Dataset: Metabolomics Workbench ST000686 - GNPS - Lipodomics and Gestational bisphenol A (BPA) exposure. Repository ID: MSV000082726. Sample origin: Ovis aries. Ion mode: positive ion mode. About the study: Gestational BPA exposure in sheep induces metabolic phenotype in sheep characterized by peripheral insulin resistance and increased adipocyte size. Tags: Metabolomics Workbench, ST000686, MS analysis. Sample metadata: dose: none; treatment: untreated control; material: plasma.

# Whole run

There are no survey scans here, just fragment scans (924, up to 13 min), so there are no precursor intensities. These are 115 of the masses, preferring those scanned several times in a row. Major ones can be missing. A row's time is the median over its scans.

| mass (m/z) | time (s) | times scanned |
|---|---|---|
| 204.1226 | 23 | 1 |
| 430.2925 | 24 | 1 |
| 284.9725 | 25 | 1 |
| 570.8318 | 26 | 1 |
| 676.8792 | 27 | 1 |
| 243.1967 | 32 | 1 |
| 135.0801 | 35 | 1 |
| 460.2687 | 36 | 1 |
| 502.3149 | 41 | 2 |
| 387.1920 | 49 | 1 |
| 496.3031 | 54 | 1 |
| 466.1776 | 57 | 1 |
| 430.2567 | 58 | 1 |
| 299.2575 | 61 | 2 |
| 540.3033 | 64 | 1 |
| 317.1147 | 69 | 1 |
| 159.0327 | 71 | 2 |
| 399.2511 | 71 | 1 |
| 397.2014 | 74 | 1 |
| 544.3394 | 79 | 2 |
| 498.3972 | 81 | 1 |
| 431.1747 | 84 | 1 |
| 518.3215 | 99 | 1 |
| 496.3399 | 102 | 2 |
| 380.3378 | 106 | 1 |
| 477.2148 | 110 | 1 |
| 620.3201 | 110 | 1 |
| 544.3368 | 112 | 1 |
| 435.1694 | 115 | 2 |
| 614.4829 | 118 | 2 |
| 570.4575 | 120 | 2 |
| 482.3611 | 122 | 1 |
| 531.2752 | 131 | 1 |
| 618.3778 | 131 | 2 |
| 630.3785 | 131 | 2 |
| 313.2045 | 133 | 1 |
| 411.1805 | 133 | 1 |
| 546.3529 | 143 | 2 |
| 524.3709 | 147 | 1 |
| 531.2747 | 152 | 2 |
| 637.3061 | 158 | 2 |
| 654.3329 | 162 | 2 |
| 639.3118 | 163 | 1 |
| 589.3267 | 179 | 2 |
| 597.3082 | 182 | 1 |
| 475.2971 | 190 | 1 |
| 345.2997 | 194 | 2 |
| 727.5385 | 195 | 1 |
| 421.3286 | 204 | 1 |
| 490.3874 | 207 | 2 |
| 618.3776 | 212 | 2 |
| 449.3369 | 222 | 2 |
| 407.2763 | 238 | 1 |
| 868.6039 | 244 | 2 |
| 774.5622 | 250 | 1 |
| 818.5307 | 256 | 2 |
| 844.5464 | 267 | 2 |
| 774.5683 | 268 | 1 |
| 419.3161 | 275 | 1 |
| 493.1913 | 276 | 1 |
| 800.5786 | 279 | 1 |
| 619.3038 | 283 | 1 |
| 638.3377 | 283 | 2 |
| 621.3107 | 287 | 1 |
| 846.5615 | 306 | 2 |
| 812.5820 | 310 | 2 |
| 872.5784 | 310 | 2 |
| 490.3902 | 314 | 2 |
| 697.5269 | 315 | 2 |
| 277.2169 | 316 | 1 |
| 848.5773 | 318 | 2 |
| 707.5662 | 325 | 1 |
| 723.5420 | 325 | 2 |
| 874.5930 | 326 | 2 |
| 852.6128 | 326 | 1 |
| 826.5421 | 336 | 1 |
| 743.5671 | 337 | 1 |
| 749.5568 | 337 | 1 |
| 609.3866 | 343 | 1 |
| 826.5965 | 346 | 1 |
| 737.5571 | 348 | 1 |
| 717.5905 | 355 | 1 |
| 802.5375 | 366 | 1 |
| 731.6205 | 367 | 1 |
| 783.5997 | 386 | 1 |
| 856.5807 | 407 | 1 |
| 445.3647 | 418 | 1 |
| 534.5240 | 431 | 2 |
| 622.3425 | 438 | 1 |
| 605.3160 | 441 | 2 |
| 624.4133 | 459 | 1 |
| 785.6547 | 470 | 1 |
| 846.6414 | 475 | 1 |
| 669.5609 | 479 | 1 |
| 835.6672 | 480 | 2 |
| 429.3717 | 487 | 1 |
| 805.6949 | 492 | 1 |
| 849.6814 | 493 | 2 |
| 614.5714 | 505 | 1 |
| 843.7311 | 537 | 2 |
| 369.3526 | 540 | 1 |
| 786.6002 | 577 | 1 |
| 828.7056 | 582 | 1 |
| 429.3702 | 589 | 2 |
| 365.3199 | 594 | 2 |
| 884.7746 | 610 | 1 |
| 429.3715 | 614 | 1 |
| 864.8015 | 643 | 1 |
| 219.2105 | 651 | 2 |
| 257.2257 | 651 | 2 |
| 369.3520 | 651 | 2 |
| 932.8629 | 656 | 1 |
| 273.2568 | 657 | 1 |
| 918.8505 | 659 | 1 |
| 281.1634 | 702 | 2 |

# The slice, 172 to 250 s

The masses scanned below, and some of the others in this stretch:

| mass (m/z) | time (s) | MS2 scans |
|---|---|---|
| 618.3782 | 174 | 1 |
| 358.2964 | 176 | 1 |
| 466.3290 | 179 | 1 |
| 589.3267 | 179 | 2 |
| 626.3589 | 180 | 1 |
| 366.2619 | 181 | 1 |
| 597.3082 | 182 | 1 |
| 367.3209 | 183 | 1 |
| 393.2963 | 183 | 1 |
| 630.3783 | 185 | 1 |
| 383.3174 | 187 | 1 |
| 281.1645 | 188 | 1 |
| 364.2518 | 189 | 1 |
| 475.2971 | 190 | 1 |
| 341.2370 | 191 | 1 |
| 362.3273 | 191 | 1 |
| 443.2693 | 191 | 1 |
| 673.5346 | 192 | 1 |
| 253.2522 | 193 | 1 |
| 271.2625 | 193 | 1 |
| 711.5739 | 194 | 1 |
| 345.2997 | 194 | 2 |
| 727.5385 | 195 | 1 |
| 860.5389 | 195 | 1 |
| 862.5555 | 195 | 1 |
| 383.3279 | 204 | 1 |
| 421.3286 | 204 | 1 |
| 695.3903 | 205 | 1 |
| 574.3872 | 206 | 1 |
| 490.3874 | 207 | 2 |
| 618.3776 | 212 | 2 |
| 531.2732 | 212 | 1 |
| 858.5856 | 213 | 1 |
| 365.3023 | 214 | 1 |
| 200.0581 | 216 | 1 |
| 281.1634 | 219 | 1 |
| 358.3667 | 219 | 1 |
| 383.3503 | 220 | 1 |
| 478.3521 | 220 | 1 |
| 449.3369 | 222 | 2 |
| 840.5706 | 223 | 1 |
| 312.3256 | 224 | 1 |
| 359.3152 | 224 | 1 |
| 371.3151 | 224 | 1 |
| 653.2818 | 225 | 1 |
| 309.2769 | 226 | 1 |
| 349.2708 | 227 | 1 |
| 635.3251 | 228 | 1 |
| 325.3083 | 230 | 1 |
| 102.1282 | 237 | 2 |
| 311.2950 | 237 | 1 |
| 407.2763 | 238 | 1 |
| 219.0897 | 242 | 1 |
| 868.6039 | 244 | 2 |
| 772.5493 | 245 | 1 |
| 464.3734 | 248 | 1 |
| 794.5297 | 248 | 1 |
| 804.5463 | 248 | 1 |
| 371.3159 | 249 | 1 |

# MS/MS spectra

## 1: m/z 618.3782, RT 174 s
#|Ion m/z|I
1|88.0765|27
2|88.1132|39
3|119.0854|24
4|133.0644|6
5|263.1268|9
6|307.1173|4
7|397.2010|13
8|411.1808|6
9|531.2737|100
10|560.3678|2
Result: Small ions: 119.0854 C9H11+, 88.0765 C4H10NO+.

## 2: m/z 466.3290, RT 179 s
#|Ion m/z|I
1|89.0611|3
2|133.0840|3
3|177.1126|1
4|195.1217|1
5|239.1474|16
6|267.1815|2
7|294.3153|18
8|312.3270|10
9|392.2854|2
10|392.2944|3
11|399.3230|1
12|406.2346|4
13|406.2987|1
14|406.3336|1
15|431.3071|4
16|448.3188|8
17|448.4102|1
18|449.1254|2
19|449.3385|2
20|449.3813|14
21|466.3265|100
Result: Likely the lipid LPE O-18:1 (C23H48NO6P, [M+H]+).

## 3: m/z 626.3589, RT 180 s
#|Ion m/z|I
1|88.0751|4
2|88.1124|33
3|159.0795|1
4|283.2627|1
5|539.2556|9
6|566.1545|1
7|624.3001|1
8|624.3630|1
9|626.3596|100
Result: Small ions: 88.1124 C5H14N+, 88.0751 C4H10NO+.

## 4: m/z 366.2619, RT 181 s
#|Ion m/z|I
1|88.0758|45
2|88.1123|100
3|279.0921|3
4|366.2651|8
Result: Ion formula probably C21H36NO4+. This scan alone may not settle the call.
Peak assignments: 366.2651 precursor | 88.1123 C5H14N+ | 88.0758 C4H10NO+

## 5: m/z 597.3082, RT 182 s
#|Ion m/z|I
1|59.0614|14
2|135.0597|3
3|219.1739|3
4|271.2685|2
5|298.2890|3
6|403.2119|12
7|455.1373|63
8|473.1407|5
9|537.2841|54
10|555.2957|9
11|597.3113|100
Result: Mass differences fit C2H2O to 555.2957, C2H4O2 to 537.2841. Small ions: 59.0614 C2H7N2+.

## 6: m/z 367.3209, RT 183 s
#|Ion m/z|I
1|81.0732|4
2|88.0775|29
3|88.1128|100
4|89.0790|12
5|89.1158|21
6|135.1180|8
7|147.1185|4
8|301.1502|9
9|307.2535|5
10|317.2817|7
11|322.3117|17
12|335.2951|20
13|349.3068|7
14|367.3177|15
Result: Mass differences fit CH4O to 335.2951. Small ions: 88.1128 C5H14N+.

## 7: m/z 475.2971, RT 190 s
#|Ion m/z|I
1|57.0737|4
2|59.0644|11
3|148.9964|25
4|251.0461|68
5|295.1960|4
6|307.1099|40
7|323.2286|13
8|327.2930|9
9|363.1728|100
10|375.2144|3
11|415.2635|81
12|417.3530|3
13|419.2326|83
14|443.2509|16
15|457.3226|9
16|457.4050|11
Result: Ion formula probably C28H44O4P+. The call may need more than this one scan.
Peak assignments: 419.2326 C24H36O4P+ loss of C4H8 | 363.1728 C20H28O4P+ loss of C8H16 | 307.1099 C16H20O4P+ loss of C12H24 | 251.0461 C12H12O4P+
Candidates for C28H43O4P [M+H]+, with the chance of each: bis(2,4-ditert-butylphenyl) hydrogen phosphate, CC(C)(C)c1ccc(OP(=O)(O)Oc2ccc(C(C)(C)C)cc2C(C)(C)C)c(C(C)(C)C)c1 (22%) | bis(3,5-ditert-butyl-4-hydroxyphenyl)phosphinic acid, CC(C)(C)c1cc(P(=O)(O)c2cc(C(C)(C)C)c(O)c(C(C)(C)C)c2)cc(C(C)(C)C)c1O (4%) | CC(C)(C)c1cc(-c2cc(C(C)(C)C)cc(C(C)(C)C)c2OP(O)O)c(O)c(C(C)(C)C)c1 (3%) | bis(3,5-ditert-butylphenyl) hydrogen phosphate, CC(C)(C)c1cc(OP(=O)(O)Oc2cc(C(C)(C)C)cc(C(C)(C)C)c2)cc(C(C)(C)C)c1 (3%) | not listed (68%)

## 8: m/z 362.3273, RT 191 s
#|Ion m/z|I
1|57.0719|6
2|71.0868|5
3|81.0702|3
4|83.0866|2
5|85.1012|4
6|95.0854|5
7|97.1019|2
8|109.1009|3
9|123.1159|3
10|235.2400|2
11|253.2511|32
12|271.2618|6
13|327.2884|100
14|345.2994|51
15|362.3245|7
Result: Likely the lipid MG 17:0 (C20H40O4, [M+NH4]+).
Peak assignments: 362.3245 precursor | 345.2994 C20H41O4+ loss of NH3 | 327.2884 C20H39O3+ loss of H2O + NH3 | 271.2618 C17H35O2+ loss of C3H9NO2 | 253.2511 C17H33O+ | 95.0854 C7H11+ | 85.1012 C6H13+

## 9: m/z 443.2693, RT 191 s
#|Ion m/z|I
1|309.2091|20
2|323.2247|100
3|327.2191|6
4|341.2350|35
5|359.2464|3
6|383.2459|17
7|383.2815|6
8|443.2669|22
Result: Mass differences fit C2H4O2 to 383.2459. Candidate ion formulas, none certain: C29H35N2O2+ 0.44; C20H45O6P2+ 0.10.

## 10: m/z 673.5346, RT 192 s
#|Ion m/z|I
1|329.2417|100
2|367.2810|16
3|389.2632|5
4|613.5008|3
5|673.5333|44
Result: Candidate ion formulas, none certain: C37H73N2O8+ 0.17.

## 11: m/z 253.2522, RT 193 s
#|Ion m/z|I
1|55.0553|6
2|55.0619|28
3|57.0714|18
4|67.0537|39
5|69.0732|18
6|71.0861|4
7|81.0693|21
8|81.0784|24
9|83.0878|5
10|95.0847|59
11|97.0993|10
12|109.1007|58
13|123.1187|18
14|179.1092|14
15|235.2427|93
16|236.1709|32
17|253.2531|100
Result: Ion formula probably C17H33O+. This scan alone may not settle the call.
Peak assignments: 253.2531 precursor | 235.2427 C17H31+ loss of H2O | 109.1007 C8H13+ loss of C9H20O | 95.0847 C7H11+ loss of C10H22O | 81.0693 C6H9+ loss of C11H24O | 71.0861 C5H11+ loss of C12H22O | 67.0537 C5H7+ loss of C12H26O | 55.0553 C4H7+ loss of C13H26O
Candidates for C17H32O [M+H]+, with the chance of each: heptadec-10-en-2-one, CCCCCCC=CCCCCCCCC(C)=O (9%) | 2-[(Z)-dec-2-enyl]-3-pentyloxirane, CCCCCCCC=CCC1OC1CCCCC (4%) | 15-Methylhexadec-10-en-2-one, CC(=O)CCCCCCCC=CCCCC(C)C (3%) | not listed (84%)

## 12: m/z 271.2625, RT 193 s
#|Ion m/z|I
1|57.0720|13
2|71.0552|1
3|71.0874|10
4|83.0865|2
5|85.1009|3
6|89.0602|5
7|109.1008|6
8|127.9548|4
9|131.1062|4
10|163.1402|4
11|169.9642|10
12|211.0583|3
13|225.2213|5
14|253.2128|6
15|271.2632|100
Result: Ion C17H35O2+, likely [M+H]+ of C17H34O2; structure open.

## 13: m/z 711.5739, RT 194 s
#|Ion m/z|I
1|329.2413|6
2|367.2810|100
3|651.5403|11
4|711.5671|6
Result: Comes out with scan 8, and the two masses fit one molecule, C20H40O4, as [M+NH4]+ there and [2M+Na]+ here. A weak lead: MG 17:0, C20H40O4, [2M+Na]+. This ion alone may not settle the call.
Peak assignments: 711.5671 precursor | 367.2810 C20H40NaO4+

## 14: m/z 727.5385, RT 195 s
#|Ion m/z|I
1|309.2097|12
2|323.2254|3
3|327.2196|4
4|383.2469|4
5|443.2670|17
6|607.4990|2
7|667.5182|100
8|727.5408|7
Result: Mass differences fit C2H4O2 to 667.5182. Candidate ion formulas, none certain: C40H76N2O7P+ 0.24.

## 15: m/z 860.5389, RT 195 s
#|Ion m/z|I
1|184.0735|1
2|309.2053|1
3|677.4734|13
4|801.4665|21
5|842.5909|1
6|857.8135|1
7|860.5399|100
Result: Likely the lipid PC 38:6;O2 (C46H80NO10P, [M+Na]+).
Peak assignments: 860.5399 precursor | 801.4665 C43H71NaO10P+ loss of C3H9N

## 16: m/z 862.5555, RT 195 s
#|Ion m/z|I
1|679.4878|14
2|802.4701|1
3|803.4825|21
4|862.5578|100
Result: Ion C46H82NNaO10P+, likely [M+Na]+ of C46H82NO10P; structure open.
Peak assignments: 862.5578 precursor | 803.4825 C43H73NaO10P+ loss of C3H9N

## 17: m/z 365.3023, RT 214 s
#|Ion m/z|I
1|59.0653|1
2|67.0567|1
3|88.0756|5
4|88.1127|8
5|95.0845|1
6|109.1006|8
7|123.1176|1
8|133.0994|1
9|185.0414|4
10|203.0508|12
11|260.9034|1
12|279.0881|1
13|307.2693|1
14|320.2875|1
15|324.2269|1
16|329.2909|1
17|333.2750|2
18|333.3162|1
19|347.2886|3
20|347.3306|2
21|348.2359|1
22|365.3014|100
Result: Mass differences fit CH4O to 333.2750. Small ions: 123.1176 C9H15+, 109.1006 C8H13+, 88.1127 C5H14N+, 88.0756 C4H10NO+.

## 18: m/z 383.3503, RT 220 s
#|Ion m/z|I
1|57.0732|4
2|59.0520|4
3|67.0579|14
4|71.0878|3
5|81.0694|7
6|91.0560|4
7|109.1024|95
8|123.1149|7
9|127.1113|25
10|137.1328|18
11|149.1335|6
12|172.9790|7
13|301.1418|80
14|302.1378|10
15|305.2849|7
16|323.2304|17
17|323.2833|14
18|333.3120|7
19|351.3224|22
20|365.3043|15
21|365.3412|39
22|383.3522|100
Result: Mass differences fit H2O to 365.3412, CH4O to 351.3224. Small ions: 137.1328 C10H17+, 81.0694 C6H9+.

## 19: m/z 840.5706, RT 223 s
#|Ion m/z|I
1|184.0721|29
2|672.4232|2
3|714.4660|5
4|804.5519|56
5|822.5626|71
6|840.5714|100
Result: Mass differences fit H2O to 822.5626, 2 H2O to 804.5519.

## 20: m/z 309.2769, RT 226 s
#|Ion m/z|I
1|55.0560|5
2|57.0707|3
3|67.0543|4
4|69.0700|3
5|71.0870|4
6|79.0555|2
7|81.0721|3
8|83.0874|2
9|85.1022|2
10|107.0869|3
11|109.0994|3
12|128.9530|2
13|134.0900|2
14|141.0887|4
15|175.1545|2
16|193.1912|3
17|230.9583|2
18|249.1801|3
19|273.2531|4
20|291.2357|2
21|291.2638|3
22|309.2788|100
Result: Small ions: 69.0700 C5H9+, 67.0543 C5H7+, 57.0707 C4H9+.

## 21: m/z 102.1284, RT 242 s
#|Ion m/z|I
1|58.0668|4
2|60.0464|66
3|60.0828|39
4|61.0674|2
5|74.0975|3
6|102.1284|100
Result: Ion formula probably C6H16N+.

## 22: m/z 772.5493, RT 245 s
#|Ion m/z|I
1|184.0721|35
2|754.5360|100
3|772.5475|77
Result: Likely the lipid PC 34:3;O (C42H78NO9P, [M+H]+). This ion alone may not settle the call.
Peak assignments: 772.5475 precursor | 754.5360 C42H77NO8P+ loss of H2O | 184.0721 C5H15NO4P+

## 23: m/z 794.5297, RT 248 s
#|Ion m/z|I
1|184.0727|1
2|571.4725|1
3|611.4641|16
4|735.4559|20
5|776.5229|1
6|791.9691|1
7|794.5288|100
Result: Appears at about the same time as scan 22, and together they fit one molecule, C42H78NO9P, as [M+H]+ there and [M+Na]+ here. Likely the lipid PC 34:3;O (C42H78NO9P, [M+Na]+).
Peak assignments: 794.5288 precursor | 776.5229 C42H76NNaO8P+ loss of H2O | 735.4559 C39H69NaO9P+ loss of C3H9N

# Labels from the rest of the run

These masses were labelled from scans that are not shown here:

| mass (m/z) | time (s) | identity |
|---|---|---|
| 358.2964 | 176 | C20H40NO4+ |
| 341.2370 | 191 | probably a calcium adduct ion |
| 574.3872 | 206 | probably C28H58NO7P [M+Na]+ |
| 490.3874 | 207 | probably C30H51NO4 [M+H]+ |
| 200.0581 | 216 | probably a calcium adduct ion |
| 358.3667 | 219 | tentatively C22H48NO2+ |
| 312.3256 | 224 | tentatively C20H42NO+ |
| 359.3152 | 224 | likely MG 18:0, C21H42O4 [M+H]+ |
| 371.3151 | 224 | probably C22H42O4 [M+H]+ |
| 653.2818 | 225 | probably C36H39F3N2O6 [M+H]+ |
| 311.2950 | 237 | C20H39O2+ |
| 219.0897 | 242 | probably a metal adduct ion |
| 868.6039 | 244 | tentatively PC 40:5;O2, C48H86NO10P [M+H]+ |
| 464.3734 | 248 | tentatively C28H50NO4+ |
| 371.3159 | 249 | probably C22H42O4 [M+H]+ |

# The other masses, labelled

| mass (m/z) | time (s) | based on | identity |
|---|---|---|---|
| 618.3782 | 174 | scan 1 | unknown |
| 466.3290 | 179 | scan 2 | likely LPE O-18:1, C23H48NO6P [M+H]+ |
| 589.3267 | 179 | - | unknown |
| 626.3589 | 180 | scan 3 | unknown |
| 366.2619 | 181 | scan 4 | tentatively C21H36NO4+ |
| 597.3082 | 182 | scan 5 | unknown |
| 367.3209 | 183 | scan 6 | unknown |
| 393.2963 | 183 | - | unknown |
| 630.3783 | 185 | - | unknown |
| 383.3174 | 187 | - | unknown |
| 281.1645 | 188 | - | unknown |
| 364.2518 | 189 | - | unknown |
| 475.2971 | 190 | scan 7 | tentatively C28H44O4P+ |
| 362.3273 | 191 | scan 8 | likely MG 17:0, C20H40O4 [M+NH4]+ |
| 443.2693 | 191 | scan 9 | unknown |
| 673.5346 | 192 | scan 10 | unknown |
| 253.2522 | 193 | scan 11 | tentatively C17H33O+ |
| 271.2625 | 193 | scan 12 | probably C17H34O2 [M+H]+ |
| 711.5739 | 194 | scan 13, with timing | probably [2M+Na]+ of the molecule that gives 362.3273 (likely MG 17:0) |
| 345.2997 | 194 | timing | probably [M+H]+ of the molecule that gives 362.3273 (likely MG 17:0) |
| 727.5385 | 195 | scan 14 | unknown |
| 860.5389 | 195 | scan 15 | likely PC 38:6;O2, C46H80NO10P [M+Na]+ |
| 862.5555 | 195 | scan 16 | probably C46H82NO10P [M+Na]+ |
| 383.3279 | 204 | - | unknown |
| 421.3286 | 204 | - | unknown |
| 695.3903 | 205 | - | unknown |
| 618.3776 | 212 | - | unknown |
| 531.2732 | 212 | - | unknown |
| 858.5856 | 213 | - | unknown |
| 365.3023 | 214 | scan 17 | unknown |
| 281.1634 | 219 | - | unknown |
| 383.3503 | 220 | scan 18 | unknown |
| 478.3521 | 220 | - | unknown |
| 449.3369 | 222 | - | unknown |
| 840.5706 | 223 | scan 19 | unknown |
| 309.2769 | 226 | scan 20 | unknown |
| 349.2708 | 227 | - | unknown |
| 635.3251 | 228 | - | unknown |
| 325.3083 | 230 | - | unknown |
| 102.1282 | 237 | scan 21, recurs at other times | tentatively C6H16N+ (perhaps background, or a peak's tail) |
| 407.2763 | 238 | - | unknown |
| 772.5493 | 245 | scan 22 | likely PC 34:3;O, C42H78NO9P [M+H]+ |
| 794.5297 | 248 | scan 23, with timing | probably [M+Na]+ of the molecule that gives 772.5493 (likely PC 34:3;O) |
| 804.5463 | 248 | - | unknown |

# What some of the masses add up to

- At 191 s, 3 masses probably come from one molecule, likely MG 17:0 (C20H40O4): 362.3273 [M+NH4]+, 345.2997 [M+H]+ and 711.5739 [2M+Na]+.
- At 245 s, 2 masses probably come from one molecule, likely PC 34:3;O (C42H78NO9P): 772.5493 [M+H]+ and 794.5297 [M+Na]+.